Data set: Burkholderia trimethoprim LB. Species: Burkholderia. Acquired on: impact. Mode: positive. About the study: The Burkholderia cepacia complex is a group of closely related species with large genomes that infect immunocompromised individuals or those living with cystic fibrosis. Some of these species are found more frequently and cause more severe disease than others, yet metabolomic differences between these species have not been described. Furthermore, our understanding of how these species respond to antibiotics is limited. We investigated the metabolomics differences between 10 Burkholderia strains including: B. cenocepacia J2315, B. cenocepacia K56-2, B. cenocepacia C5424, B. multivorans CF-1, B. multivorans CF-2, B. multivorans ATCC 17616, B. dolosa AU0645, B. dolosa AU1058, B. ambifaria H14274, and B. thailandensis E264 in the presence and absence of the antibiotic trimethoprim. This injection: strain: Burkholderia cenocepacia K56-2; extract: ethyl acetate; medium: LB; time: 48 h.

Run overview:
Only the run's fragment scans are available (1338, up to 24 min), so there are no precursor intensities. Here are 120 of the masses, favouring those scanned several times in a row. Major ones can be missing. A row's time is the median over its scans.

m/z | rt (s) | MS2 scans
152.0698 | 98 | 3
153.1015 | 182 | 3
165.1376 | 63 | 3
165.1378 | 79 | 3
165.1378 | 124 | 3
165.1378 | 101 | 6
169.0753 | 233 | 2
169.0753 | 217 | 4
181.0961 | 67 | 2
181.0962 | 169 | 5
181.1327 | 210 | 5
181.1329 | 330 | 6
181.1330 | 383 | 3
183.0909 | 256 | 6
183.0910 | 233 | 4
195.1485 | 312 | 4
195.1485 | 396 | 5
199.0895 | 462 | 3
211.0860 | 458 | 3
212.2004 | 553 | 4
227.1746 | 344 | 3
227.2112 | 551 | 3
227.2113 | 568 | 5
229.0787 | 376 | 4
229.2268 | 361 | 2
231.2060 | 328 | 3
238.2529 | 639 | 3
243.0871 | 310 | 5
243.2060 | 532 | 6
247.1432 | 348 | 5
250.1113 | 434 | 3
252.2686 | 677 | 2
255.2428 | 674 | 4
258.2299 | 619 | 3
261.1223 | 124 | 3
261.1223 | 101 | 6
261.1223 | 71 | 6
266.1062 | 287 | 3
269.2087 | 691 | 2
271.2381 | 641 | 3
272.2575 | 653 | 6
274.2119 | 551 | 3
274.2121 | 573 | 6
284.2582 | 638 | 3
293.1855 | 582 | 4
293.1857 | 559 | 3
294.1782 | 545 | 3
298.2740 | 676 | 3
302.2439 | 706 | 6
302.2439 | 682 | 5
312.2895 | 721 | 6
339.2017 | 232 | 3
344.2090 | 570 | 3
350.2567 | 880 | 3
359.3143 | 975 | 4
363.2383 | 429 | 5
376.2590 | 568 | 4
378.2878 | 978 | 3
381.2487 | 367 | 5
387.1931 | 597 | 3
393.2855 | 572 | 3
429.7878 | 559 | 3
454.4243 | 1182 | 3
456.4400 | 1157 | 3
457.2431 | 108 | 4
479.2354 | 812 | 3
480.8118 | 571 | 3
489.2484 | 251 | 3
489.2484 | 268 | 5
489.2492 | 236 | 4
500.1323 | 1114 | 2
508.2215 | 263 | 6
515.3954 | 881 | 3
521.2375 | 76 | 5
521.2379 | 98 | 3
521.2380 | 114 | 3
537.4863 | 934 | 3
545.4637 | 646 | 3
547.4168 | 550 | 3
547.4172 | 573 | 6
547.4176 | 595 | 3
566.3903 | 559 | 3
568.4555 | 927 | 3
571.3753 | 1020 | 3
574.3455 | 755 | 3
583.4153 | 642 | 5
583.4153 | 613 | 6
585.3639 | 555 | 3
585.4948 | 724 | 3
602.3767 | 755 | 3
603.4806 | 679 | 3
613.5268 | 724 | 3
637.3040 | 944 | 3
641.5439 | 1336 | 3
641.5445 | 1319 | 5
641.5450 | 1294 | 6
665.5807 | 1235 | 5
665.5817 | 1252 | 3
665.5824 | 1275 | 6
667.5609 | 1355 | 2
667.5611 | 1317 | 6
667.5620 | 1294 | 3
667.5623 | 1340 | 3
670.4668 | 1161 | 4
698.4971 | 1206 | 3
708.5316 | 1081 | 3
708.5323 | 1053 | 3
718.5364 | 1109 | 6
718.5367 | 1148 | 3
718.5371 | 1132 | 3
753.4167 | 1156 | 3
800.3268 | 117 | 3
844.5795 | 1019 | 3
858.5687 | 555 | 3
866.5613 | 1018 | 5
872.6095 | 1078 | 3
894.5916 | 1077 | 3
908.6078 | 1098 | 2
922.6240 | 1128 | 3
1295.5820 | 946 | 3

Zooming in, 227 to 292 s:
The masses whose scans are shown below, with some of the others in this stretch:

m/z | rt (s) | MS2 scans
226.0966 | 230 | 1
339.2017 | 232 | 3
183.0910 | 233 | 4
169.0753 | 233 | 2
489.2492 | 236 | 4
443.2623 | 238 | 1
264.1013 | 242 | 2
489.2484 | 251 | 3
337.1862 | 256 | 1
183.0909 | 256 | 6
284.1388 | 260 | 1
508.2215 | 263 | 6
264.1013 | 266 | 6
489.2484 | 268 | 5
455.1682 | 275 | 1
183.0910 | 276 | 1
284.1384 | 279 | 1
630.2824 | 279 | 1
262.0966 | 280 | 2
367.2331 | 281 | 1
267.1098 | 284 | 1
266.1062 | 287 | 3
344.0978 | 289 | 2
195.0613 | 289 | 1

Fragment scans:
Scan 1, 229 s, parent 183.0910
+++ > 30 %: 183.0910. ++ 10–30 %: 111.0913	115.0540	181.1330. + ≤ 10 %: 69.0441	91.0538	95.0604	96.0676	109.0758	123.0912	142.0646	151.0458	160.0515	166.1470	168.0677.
Likely Harman, Cc1nccc2c1[nH]c1ccccc12 (C12H10N2, [M+H]+).

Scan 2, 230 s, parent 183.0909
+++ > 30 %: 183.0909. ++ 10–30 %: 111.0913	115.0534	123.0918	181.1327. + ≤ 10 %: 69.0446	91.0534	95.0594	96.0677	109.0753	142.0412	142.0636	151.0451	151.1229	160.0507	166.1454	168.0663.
Likely Harman, Cc1nccc2c1[nH]c1ccccc12 (C12H10N2, [M+H]+).

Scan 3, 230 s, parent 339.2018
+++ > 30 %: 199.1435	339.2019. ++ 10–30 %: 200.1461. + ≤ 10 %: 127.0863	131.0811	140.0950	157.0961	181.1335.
By mass alone: 131.0811 C5H11N2O2+. Formula candidates: C16H27N4O4+, score 0.41. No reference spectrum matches.

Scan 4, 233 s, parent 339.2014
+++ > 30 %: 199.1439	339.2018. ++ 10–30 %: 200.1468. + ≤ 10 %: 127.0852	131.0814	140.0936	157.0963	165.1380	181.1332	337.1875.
Formula candidates: C16H27N4O4+, score 0.26. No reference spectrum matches.

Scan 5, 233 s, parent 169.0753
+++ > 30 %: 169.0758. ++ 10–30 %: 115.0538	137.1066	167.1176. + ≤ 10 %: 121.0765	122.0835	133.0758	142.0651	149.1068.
Composition C11H9N2+; not identified further.

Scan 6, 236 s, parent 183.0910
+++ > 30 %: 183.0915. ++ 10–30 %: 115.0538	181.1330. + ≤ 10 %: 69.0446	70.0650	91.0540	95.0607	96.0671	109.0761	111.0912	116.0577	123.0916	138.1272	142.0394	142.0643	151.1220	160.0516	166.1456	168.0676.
Likely Harman, Cc1nccc2c1[nH]c1ccccc12 (C12H10N2, [M+H]+).

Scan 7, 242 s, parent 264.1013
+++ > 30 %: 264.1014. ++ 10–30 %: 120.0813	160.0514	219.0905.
Composition C17H14NO2+; not identified further. This scan alone may not settle the call.

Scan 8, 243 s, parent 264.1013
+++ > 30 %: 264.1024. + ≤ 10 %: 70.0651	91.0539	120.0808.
Composition C17H14NO2+; not identified further. This scan alone may not settle the call.

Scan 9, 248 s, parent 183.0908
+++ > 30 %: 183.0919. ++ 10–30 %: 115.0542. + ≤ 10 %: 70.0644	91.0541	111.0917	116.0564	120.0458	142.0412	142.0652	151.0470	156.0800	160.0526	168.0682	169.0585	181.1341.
Likely Harman, Cc1nccc2c1[nH]c1ccccc12 (C12H10N2, [M+H]+). Confidence 0.90. Class: Harmala alkaloids.
Possible structures for C12H10N2 [M+H]+ (probability): Harman, Cc1nccc2c1[nH]c1ccccc12 (90%); other (10%)
Peak assignments: 183.0919: C12H11N2+ precursor; 168.0682: C11H8N2+•; 156.0800: C11H10N+; 142.0652: C10H8N+; 115.0542: C9H7+; 91.0541: C7H7+

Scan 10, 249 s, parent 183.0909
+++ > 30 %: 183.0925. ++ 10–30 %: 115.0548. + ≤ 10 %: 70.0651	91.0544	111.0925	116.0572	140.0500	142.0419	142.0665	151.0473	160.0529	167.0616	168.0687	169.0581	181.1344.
Likely Harman, Cc1nccc2c1[nH]c1ccccc12 (C12H10N2, [M+H]+). Confidence 0.88. Class: Harmala alkaloids.
Possible structures for C12H10N2 [M+H]+ (probability): Harman, Cc1nccc2c1[nH]c1ccccc12 (88%); other (12%)
Peak assignments: 183.0925: C12H11N2+ precursor; 168.0687: C11H8N2+•; 140.0500: C10H6N+; 115.0548: C9H7+; 91.0544: C7H7+

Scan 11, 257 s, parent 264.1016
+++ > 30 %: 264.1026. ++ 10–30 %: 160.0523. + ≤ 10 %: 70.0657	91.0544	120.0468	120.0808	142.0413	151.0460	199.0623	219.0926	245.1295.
Tentative composition C17H14NO2+. This scan alone may not settle the call.

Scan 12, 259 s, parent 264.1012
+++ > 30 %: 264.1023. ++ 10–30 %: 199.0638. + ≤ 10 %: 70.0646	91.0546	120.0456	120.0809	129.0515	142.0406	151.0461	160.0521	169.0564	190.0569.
Tentative composition C17H14NO2+. This scan alone may not settle the call.

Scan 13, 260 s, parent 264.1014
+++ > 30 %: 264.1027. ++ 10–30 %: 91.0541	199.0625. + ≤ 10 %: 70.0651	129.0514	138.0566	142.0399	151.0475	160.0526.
Tentative composition C17H14NO2+. This scan alone may not settle the call.

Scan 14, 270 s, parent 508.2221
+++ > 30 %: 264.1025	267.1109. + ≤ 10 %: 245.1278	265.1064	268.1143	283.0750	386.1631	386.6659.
Formula candidates: C31H30N3O4+, score 0.09. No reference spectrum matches.

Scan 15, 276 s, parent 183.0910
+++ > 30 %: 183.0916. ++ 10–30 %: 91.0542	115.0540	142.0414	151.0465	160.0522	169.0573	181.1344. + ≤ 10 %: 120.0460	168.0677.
Likely Harman, Cc1nccc2c1[nH]c1ccccc12 (C12H10N2, [M+H]+).

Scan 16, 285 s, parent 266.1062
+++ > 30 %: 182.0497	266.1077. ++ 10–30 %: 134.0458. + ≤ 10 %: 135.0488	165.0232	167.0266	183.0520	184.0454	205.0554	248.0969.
Likely CSc1nc(NCC=C(C)CO)c2[nH]cnc2n1 (C11H15N5OS, [M+H]+). Confidence 0.73. Class: Imidazopyrimidines.
Possible structures for C11H15N5OS [M+H]+ (probability): CSc1nc(NCC=C(C)CO)c2[nH]cnc2n1 (73%); other (27%)
Peak assignments: 266.1077: C11H16N5OS+ precursor; 248.0969: C11H14N5S+; 182.0497: C6H8N5S+ (piece *Nc1nc(SC)nc2nc[nH]c12); 165.0232: C6H5N4S+ (piece *c1nc(SC)nc2nc[nH]c12); 134.0458: C5H4N5+

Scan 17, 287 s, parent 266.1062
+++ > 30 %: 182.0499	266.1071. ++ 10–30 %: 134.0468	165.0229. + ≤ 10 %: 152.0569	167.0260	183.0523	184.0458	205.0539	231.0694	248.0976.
Likely CSc1nc(NCC=C(C)CO)c2[nH]cnc2n1 (C11H15N5OS, [M+H]+). Confidence 0.73.
Possible structures for C11H15N5OS [M+H]+ (probability): CSc1nc(NCC=C(C)CO)c2[nH]cnc2n1 (73%); other (27%)
Peak assignments: 266.1071: C11H16N5OS+ precursor; 248.0976: C11H14N5S+; 182.0499: C6H8N5S+ (piece *Nc1nc(SC)nc2nc[nH]c12); 165.0229: C6H5N4S+ (piece *c1nc(SC)nc2nc[nH]c12); 134.0468: C5H4N5+

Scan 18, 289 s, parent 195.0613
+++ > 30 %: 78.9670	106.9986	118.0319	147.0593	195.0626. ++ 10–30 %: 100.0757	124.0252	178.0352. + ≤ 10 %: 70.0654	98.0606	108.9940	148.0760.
Likely formula C6H14N2OS2 ([M+H]+, ion C6H15N2OS2+). Confidence 0.98.
Peak assignments: 195.0626: C6H15N2OS2+ precursor; 178.0352: C6H12NOS2+; 147.0593: C5H11N2OS+; 124.0252: C3H10NS2+; 118.0319: C4H8NOS+; 106.9986: C3H7S2+; 100.0757: C5H10NO+; 98.0606: C5H8NO+; 78.9670: CH3S2+; 70.0654: C4H8N+

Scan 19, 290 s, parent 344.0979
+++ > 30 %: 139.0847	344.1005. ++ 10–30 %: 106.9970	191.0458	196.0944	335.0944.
No confident formula. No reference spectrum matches.

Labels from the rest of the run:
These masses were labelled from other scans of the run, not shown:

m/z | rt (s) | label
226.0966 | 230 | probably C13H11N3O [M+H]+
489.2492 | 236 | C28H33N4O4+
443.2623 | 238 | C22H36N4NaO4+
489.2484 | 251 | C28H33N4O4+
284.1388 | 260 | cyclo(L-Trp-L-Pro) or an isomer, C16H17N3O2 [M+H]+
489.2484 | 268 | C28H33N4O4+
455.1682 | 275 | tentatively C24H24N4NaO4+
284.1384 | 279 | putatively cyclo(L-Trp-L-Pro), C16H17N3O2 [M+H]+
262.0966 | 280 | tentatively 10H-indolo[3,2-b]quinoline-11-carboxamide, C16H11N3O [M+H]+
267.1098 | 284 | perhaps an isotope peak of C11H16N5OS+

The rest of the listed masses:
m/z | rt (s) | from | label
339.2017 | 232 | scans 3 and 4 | no label
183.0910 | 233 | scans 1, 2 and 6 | likely Harman, C12H10N2 [M+H]+
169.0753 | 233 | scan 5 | probably C11H9N2+
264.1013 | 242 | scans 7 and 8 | probably C17H14NO2+
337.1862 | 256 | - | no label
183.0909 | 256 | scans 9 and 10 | likely Harman, C12H10N2 [M+H]+
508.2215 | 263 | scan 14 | no label
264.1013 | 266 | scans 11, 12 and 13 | tentatively C17H14NO2+
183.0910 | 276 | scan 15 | likely Harman, C12H10N2 [M+H]+
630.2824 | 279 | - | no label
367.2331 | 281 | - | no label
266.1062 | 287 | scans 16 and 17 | likely CSc1nc(NCC=C(C)CO)c2[nH]cnc2n1, C11H15N5OS [M+H]+
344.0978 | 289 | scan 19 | no label
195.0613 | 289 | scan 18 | probably C6H14N2OS2 [M+H]+